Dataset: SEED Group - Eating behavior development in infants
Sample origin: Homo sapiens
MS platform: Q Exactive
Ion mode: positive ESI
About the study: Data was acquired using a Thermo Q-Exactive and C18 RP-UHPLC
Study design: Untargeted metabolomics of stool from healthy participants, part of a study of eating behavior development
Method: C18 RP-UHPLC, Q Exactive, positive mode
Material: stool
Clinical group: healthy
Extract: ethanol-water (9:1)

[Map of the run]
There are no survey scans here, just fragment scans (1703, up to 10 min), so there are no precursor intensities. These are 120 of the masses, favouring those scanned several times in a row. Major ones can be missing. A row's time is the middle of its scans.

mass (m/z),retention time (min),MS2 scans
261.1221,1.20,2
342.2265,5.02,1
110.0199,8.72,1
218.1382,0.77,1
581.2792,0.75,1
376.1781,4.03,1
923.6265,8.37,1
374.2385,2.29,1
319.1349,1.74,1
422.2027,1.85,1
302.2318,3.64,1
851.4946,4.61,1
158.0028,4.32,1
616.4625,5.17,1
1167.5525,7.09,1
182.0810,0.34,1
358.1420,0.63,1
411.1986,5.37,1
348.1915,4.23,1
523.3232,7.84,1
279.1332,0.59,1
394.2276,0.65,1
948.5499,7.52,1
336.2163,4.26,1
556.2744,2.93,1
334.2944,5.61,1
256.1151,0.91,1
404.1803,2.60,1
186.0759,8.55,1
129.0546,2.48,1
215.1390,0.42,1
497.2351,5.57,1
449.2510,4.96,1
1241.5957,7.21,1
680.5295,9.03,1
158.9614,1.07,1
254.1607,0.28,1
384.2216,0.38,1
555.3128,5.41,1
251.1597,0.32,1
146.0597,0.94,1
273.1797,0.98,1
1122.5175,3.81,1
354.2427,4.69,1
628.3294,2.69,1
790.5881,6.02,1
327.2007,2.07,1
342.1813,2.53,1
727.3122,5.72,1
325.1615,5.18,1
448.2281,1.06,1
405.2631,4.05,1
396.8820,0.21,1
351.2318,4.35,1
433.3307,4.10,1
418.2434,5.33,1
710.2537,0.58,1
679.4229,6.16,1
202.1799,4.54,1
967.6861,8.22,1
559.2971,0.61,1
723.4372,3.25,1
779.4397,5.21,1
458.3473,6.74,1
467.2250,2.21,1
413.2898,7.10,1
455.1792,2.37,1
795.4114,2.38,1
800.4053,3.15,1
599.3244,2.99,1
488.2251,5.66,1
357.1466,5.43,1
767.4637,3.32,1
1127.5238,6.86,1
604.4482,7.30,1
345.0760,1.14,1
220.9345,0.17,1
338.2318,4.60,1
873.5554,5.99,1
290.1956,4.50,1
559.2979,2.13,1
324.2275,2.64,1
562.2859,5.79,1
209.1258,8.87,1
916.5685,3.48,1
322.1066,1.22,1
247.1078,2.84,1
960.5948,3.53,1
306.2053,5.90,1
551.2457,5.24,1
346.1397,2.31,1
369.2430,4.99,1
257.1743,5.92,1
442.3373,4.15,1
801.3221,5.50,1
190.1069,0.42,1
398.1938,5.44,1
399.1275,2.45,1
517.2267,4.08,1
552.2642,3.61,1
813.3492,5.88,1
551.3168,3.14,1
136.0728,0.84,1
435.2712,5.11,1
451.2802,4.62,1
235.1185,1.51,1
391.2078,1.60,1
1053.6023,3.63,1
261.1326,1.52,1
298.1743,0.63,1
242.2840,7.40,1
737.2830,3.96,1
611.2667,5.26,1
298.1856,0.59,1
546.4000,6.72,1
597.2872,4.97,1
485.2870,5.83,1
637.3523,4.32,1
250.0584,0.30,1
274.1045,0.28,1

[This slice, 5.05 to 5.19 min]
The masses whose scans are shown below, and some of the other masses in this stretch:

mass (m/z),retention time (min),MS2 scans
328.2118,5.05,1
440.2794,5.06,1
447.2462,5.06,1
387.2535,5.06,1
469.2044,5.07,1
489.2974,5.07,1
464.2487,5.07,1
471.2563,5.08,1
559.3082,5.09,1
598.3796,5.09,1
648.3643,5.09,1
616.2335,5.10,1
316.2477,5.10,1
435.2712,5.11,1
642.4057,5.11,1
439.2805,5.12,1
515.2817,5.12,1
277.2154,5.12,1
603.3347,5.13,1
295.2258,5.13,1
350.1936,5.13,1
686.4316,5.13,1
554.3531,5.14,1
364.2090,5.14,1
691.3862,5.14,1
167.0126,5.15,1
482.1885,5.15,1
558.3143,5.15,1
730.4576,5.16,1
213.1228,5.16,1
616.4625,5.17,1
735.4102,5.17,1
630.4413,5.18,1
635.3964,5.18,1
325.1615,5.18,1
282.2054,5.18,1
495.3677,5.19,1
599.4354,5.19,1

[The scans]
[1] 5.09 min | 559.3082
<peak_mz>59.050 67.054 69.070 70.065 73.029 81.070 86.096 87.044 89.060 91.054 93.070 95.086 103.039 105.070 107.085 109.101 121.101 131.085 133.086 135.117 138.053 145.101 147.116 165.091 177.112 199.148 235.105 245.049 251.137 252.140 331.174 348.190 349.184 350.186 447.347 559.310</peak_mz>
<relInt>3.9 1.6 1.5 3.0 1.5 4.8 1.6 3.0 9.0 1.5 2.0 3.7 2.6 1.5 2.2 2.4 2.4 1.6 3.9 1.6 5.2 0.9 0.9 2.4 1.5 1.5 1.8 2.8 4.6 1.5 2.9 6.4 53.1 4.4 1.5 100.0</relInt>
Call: C26H48NaO11+; most likely C26H48O11 as [M+Na]+. No structure assigned. This ion alone may not settle the call. Estimated probability 0.91.
Assigned peaks: 59.050 = C3H7O+; 81.070 = C6H9+; 87.044 = C4H7O2+; 89.060 = C4H9O2+; 95.086 = C7H11+; 103.039 = C4H7O3+; 107.085 = C8H11+; 109.101 = C8H13+; 121.101 = C9H13+; 165.091 = C10H13O2+; 245.049 = C6H13O10+; 331.174 = C16H27O7+; 349.184 = C14H30NaO8+; 559.310 = precursor

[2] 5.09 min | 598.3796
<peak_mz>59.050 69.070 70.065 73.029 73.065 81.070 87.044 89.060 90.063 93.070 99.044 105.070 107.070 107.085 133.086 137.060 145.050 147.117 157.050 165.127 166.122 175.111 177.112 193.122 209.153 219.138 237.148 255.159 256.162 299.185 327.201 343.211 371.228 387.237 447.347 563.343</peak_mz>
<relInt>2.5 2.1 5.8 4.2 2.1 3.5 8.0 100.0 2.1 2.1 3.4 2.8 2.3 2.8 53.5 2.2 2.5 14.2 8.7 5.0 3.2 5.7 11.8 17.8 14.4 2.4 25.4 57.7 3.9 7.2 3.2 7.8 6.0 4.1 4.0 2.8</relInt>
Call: C28H56NO12+; most likely C28H52O12 as [M+NH4]+. No structure assigned. Estimated probability 0.94.
Assigned peaks: 73.029 = C3H5O2+; 87.044 = C4H7O2+; 89.060 = C4H9O2+; 147.117 = C11H15+; 157.050 = C7H9O4+; 165.127 = C11H17O+; 175.111 = C12H15O+; 177.112 = C8H17O4+; 193.122 = C12H17O2+; 209.153 = C13H21O2+; 237.148 = C14H21O3+; 255.159 = C14H23O4+; 299.185 = C16H27O5+; 371.228 = C16H35O9+

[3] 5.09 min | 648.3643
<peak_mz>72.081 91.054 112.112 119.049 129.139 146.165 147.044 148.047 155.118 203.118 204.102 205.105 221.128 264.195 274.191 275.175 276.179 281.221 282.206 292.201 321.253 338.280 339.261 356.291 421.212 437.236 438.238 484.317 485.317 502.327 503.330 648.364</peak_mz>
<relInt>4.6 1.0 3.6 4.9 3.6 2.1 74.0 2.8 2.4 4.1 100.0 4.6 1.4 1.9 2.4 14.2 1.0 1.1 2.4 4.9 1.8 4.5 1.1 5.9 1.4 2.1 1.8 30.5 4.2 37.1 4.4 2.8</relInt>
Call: C37H50N3O7+; most likely C37H49N3O7 as [M+H]+. No structure assigned. Estimated probability 0.79.
Assigned peaks: 72.081 = C4H10N+; 119.049 = C8H7O+; 147.044 = C9H7O2+; 203.118 = C12H15N2O+; 204.102 = C12H14NO2+; 275.175 = C16H23N2O2+; 292.201 = C16H26N3O2+; 338.280 = C19H36N3O2+; 356.291 = C19H38N3O3+; 484.317 = C28H42N3O4+; 485.317 = C32H41N2O2+; 502.327 = C28H44N3O5+; 648.364 = precursor

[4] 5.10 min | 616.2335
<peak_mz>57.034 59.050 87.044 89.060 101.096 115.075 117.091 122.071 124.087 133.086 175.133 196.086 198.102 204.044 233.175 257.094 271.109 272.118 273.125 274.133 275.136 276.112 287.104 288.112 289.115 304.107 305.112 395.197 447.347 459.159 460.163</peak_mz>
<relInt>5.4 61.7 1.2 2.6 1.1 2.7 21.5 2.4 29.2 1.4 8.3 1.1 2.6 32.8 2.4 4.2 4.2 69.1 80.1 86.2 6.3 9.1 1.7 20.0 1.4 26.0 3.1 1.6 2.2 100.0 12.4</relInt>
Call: Low-mass fragments fit 124.087 C6H10N3+, 117.091 C6H13O2+, 59.050 C3H7O+, 57.034 C3H5O+. No formula scored well. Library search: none.

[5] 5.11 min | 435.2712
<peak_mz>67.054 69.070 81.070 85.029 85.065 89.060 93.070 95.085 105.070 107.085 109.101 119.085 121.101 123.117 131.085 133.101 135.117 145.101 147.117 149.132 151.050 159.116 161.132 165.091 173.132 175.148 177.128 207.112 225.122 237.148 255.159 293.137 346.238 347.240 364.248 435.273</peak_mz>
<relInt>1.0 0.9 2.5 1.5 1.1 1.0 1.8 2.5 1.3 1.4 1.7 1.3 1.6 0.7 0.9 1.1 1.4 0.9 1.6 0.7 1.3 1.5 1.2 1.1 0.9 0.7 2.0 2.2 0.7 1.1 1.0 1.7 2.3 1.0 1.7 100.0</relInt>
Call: The ion is C23H40NaO6+. This ion alone may not settle the call. Estimated probability 0.95.
Assigned peaks: 67.054 = C5H7+; 69.070 = C5H9+; 81.070 = C6H9+; 85.029 = C4H5O2+; 85.065 = C5H9O+; 93.070 = C7H9+; 95.085 = C7H11+; 105.070 = C8H9+; 107.085 = C8H11+; 109.101 = C8H13+; 119.085 = C9H11+; 121.101 = C9H13+; 123.117 = C9H15+; 131.085 = C10H11+; 135.117 = C10H15+; 145.101 = C11H13+; 147.117 = C11H15+; 149.132 = C11H17+; 159.116 = C12H15+; 161.132 = C12H17+; 165.091 = C10H13O2+; 173.132 = C13H17+; 175.148 = C13H19+; 177.128 = C12H17O+; 237.148 = C14H21O3+; 255.159 = C14H23O4+; 293.137 = C14H22NaO5+; 435.273 = precursor

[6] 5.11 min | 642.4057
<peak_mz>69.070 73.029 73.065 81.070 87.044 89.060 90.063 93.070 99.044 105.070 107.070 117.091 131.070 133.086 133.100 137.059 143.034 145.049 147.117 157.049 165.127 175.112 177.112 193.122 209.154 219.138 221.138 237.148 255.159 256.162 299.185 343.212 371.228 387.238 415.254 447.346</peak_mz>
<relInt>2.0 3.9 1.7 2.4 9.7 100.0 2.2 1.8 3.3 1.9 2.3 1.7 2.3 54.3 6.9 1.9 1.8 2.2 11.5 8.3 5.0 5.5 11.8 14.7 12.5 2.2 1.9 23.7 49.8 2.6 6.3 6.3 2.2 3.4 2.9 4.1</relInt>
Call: C30H60NO13+; most likely C30H56O13 as [M+NH4]+. No structure assigned. Estimated probability 0.92.
Assigned peaks: 87.044 = C4H7O2+; 89.060 = C4H9O2+; 147.117 = C11H15+; 157.049 = C7H9O4+; 165.127 = C11H17O+; 175.112 = C12H15O+; 177.112 = C8H17O4+; 193.122 = C12H17O2+; 209.154 = C13H21O2+; 237.148 = C14H21O3+; 255.159 = C14H23O4+; 299.185 = C16H27O5+; 343.212 = C18H31O6+; 447.346 = C28H47O4+

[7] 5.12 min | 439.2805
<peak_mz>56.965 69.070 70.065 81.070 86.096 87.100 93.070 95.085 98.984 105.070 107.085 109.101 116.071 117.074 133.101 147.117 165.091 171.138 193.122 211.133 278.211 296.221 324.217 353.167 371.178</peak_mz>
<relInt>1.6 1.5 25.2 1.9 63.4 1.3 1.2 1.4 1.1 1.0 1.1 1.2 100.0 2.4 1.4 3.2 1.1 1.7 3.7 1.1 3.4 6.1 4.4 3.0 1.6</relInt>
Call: C23H39N2O6+; most likely C23H38N2O6 as [M+H]+. No structure assigned. Estimated probability 0.71.
Assigned peaks: 70.065 = C4H8N+; 86.096 = C5H12N+; 116.071 = C5H10NO2+; 296.221 = C17H30NO3+; 324.217 = C18H30NO4+
Chance of each structure for C23H38N2O6 [M+H]+: 0.17 CCC(C)C(NC(=O)CC1CCC(=O)C1CCCCCO)C(=O)N1CCCC1C(=O)O (in silico); 0.83 not listed

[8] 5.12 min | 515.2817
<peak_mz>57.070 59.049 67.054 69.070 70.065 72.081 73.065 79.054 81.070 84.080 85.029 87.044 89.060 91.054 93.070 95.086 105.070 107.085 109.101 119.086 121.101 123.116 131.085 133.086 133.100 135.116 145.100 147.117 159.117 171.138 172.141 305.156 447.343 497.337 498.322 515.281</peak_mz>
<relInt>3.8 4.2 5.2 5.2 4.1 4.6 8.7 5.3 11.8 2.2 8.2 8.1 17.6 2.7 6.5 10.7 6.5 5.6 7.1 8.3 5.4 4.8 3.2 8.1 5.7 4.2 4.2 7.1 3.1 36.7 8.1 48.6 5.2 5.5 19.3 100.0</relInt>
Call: Best ion formula, uncertain: C24H44NaO10+. This ion alone may not settle the call. Estimated probability 0.62.
Assigned peaks: 57.070 = C4H9+; 59.049 = C3H7O+; 67.054 = C5H7+; 69.070 = C5H9+; 73.065 = C4H9O+; 79.054 = C6H7+; 81.070 = C6H9+; 85.029 = C4H5O2+; 87.044 = C4H7O2+; 89.060 = C4H9O2+; 91.054 = C7H7+; 93.070 = C7H9+; 95.086 = C7H11+; 105.070 = C8H9+; 107.085 = C8H11+; 109.101 = C8H13+; 119.086 = C9H11+; 121.101 = C9H13+; 123.116 = C9H15+; 131.085 = C10H11+; 135.116 = C10H15+; 145.100 = C11H13+; 147.117 = C11H15+; 159.117 = C12H15+; 171.138 = C10H19O2+; 305.156 = C12H26NaO7+; 515.281 = precursor

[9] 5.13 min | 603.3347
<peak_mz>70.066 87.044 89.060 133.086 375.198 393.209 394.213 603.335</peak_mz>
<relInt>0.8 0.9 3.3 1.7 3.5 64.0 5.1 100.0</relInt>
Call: Comes out with scan 2, and the two masses fit one molecule, C28H52O12, as [M+NH4]+ there and [M+Na]+ here. The ion is then C28H52NaO12+.
Assigned peaks: 89.060 = C4H9O2+; 375.198 = C16H32NaO8+; 393.209 = C16H34NaO9+; 603.335 = precursor

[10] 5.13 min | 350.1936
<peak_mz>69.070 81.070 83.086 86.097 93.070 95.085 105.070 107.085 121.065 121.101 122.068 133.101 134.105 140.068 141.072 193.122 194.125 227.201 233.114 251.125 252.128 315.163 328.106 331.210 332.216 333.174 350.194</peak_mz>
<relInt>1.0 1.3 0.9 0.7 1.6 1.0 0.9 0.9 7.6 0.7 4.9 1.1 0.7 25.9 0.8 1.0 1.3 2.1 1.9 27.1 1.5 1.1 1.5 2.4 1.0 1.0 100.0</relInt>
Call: C17H29NNaO5+; most likely C17H29NO5 as [M+Na]+. No structure assigned. This ion alone may not settle the call. Estimated probability 0.85.
Assigned peaks: 81.070 = C6H9+; 93.070 = C7H9+; 121.065 = C8H9O+; 140.068 = C5H11NNaO2+; 227.201 = C14H27O2+; 233.114 = C12H18NaO3+; 251.125 = C12H20NaO4+ (loss of C5H9NO); 350.194 = precursor

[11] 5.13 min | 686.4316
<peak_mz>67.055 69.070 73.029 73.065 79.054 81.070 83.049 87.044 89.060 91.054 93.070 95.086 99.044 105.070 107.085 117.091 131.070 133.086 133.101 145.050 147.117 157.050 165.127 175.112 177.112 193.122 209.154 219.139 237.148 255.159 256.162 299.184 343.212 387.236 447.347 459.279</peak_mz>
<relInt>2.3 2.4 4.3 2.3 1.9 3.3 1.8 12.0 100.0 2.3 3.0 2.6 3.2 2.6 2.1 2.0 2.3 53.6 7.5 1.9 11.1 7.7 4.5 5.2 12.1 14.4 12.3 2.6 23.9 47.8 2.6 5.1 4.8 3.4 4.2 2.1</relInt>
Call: C32H64NO14+; most likely C32H60O14 as [M+NH4]+. No structure assigned. Estimated probability 0.93.
Assigned peaks: 73.029 = C3H5O2+; 87.044 = C4H7O2+; 89.060 = C4H9O2+; 147.117 = C11H15+; 157.050 = C7H9O4+; 165.127 = C11H17O+; 175.112 = C12H15O+; 177.112 = C8H17O4+; 193.122 = C12H17O2+; 209.154 = C13H21O2+; 237.148 = C14H21O3+; 255.159 = C14H23O4+; 299.184 = C16H27O5+; 343.212 = C18H31O6+

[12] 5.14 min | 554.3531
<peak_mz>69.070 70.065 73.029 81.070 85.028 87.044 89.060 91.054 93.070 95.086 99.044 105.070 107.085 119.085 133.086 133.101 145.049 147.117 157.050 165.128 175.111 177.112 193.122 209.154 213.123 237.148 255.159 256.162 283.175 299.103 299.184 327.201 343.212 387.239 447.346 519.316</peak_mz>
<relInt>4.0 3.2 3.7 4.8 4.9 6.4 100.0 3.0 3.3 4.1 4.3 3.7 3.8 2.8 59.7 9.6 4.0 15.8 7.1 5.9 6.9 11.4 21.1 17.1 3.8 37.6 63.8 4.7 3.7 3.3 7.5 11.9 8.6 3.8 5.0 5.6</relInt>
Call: Comes out with scan 1, and together they fit one molecule, C26H48O11, as [M+Na]+ there and [M+NH4]+ here. So this ion is probably C26H52NO11+.
Assigned peaks: 81.070 = C6H9+; 85.028 = C4H5O2+; 87.044 = C4H7O2+; 89.060 = C4H9O2+; 95.086 = C7H11+; 99.044 = C5H7O2+; 145.049 = C6H9O4+; 147.117 = C11H15+; 157.050 = C7H9O4+; 165.128 = C11H17O+; 175.111 = C12H15O+; 177.112 = C8H17O4+; 193.122 = C12H17O2+; 209.154 = C13H21O2+; 237.148 = C14H21O3+; 255.159 = C14H23O4+; 299.184 = C16H27O5+; 327.201 = C14H31O8+; 519.316 = C26H47O10+ (loss of H2O + NH3)

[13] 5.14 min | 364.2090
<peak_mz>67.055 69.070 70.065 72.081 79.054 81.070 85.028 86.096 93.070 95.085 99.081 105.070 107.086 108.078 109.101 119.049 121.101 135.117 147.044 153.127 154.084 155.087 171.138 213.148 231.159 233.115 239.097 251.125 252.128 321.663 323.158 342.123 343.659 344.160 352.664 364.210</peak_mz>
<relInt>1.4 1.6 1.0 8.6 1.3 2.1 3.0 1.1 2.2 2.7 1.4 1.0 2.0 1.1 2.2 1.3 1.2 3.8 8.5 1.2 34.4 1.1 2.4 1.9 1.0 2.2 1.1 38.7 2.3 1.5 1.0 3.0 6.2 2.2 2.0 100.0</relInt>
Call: C18H31NNaO5+; most likely C18H31NO5 as [M+Na]+. No structure assigned. Estimated probability 0.95. Class: Carboxylic acids and derivatives.
Assigned peaks: 69.070 = C5H9+; 72.081 = C4H10N+; 81.070 = C6H9+; 85.028 = C4H5O2+; 93.070 = C7H9+; 95.085 = C7H11+; 107.086 = C8H11+; 109.101 = C8H13+; 135.117 = C10H15+; 147.044 = C9H7O2+; 154.084 = C6H13NNaO2+; 171.138 = C10H19O2+; 213.148 = C12H21O3+; 233.115 = C12H18NaO3+; 251.125 = C12H20NaO4+; 364.210 = precursor

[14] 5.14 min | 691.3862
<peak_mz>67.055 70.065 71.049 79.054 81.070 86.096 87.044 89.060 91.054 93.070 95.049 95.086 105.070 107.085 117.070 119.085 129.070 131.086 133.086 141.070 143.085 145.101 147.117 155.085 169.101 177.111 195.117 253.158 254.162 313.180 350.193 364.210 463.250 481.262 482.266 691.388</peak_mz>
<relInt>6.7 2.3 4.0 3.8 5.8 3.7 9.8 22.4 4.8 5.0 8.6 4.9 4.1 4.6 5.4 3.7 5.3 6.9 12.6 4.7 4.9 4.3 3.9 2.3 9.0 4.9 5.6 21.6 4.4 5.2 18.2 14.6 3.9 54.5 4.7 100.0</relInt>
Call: Appears at about the same time as scan 11, and the two masses fit one molecule, C32H60O14, as [M+NH4]+ there and [M+Na]+ here. The ion is then C32H60NaO14+.
Assigned peaks: 67.055 = C5H7+; 71.049 = C4H7O+; 79.054 = C6H7+; 81.070 = C6H9+; 87.044 = C4H7O2+; 89.060 = C4H9O2+; 91.054 = C7H7+; 93.070 = C7H9+; 95.049 = C6H7O+; 95.086 = C7H11+; 105.070 = C8H9+; 107.085 = C8H11+; 117.070 = C9H9+; 119.085 = C9H11+; 129.070 = C10H9+; 131.086 = C10H11+; 141.070 = C11H9+; 143.085 = C11H11+; 145.101 = C11H13+; 147.117 = C11H15+; 155.085 = C12H11+; 169.101 = C13H13+; 177.111 = C8H17O4+; 195.117 = C15H15+; 253.158 = C18H21O+; 313.180 = C20H25O3+; 463.250 = C20H40NaO10+; 481.262 = C20H42NaO11+; 691.388 = precursor

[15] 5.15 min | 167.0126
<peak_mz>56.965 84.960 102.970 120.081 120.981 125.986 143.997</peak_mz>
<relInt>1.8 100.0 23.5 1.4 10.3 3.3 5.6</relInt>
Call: Reads as inorganic or metal-containing ion. Estimated probability 0.80.

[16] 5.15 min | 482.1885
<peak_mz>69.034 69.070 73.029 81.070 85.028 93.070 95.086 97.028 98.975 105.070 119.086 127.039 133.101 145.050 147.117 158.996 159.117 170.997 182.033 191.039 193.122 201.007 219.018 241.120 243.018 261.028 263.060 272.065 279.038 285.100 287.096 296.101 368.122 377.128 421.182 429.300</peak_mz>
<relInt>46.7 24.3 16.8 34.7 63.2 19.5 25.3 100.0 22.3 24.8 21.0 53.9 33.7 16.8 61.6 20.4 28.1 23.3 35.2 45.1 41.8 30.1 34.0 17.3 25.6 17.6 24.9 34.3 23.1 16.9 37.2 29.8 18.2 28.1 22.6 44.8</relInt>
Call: Low-mass fragments fit 159.117 C12H15+, 147.117 C11H15+, 145.050 C6H9O4+, 127.039 C6H7O3+, 119.086 C9H11+, 105.070 C8H9+, 97.028 C5H5O2+, 95.086 C7H11+, 93.070 C7H9+, 85.028 C4H5O2+, 81.070 C6H9+, 73.029 C3H5O2+, 69.070 C5H9+, 69.034 C4H5O+. No formula scored well. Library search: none.

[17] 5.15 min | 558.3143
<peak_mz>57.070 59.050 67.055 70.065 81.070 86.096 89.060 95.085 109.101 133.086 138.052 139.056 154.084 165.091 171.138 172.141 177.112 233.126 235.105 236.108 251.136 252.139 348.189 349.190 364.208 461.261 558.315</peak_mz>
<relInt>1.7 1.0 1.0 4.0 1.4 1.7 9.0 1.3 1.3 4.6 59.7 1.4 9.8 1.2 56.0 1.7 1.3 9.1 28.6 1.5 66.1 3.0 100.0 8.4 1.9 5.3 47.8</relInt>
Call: Low-mass fragments fit 171.138 C10H19O2+, 89.060 C4H9O2+. No formula scored well. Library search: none.

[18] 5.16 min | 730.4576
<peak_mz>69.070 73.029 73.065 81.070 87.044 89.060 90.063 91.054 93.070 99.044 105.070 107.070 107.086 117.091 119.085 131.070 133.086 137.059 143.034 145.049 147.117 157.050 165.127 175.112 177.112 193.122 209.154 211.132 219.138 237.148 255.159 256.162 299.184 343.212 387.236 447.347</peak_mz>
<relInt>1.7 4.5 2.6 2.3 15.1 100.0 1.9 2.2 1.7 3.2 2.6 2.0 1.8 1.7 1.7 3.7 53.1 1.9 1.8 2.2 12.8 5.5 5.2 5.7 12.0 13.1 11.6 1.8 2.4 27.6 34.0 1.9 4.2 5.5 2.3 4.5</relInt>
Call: Best ion formula, uncertain: C34H68NO15+. This ion alone may not settle the call. Estimated probability 0.55.
Assigned peaks: 73.029 = C3H5O2+; 87.044 = C4H7O2+; 89.060 = C4H9O2+; 147.117 = C11H15+; 157.050 = C7H9O4+; 165.127 = C11H17O+; 175.112 = C12H15O+; 177.112 = C8H17O4+; 193.122 = C12H17O2+; 209.154 = C13H21O2+; 237.148 = C14H21O3+; 255.159 = C14H23O4+; 299.184 = C16H27O5+; 343.212 = C18H31O6+

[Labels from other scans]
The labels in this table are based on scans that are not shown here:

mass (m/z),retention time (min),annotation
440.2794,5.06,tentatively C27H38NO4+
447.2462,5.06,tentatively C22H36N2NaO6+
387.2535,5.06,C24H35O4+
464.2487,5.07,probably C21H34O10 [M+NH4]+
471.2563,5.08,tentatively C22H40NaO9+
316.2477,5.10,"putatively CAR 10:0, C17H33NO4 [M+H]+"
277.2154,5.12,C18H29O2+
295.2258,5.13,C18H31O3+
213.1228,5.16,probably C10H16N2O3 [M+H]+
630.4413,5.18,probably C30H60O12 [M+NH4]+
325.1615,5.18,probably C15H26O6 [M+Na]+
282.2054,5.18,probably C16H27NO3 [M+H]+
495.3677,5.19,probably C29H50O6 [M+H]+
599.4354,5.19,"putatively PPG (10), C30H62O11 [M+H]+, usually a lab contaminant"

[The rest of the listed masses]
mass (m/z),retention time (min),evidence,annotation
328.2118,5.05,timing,probably [M+H]+ of the molecule that gives 350.1936 (C17H29NO5)
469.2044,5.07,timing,probably [M+Na]+ of the molecule that gives 464.2487 (C21H34O10)
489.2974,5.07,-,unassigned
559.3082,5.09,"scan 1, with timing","probably [M+Na]+ of the molecule that gives 554.3531 (C26H48O11), in a PEG-type series, so probably a contaminant"
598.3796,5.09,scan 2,"probably C28H52O12 [M+NH4]+, in a PEG-type series, so probably a contaminant"
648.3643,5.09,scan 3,probably C37H49N3O7 [M+H]+
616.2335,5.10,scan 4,unassigned
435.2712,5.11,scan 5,probably C23H40NaO6+
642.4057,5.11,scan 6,"probably C30H56O13 [M+NH4]+, in a PEG-type series, so probably a contaminant"
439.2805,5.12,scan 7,probably C23H38N2O6 [M+H]+
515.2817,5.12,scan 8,tentatively C24H44NaO10+
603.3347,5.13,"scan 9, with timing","probably [M+Na]+ of the molecule that gives 598.3796 (C28H52O12), in a PEG-type series, so probably a contaminant"
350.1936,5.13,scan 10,probably C17H29NO5 [M+Na]+
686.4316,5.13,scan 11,"probably C32H60O14 [M+NH4]+, in a PEG-type series, so probably a contaminant"
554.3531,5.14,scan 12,"probably C26H48O11 [M+NH4]+, in a PEG-type series, so probably a contaminant"
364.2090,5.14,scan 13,probably C18H31NO5 [M+Na]+
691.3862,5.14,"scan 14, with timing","probably [M+Na]+ of the molecule that gives 686.4316 (C32H60O14), in a PEG-type series, so probably a contaminant"
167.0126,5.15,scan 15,probably an inorganic or metal-containing ion
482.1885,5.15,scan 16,unassigned
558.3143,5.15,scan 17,unassigned
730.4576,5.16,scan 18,"tentatively C34H68NO15+, in a PEG-type series, so probably a contaminant"
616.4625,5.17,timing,"probably [M+NH4]+ of the molecule that gives 599.4354 (putatively PPG (10)), usually a lab contaminant"
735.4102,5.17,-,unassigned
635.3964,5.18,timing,probably [M+Na]+ of the molecule that gives 630.4413 (C30H60O12)

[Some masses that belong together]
- At 5.07 min, 2 masses probably come from one molecule, C21H34O10: 464.2487 [M+NH4]+ and 469.2044 [M+Na]+.
- At 5.09 min, 2 masses probably come from one molecule, C28H52O12, in a PEG-type series, so probably a contaminant: 598.3796 [M+NH4]+ and 603.3347 [M+Na]+.
- At 5.13 min, 2 masses probably come from one molecule, C17H29NO5: 350.1936 [M+Na]+ and 328.2118 [M+H]+.
- At 5.13 min, 2 masses probably come from one molecule, C32H60O14, in a PEG-type series, so probably a contaminant: 686.4316 [M+NH4]+ and 691.3862 [M+Na]+.
- At 5.14 min, 2 masses probably come from one molecule, C26H48O11, in a PEG-type series, so probably a contaminant: 554.3531 [M+NH4]+ and 559.3082 [M+Na]+.
- At 5.18 min, 2 masses probably come from one molecule, C30H60O12: 630.4413 [M+NH4]+ and 635.3964 [M+Na]+.
- At 5.19 min, 2 masses probably come from one molecule, putatively PPG (10) (C30H62O11), usually a lab contaminant: 599.4354 [M+H]+ and 616.4625 [M+NH4]+.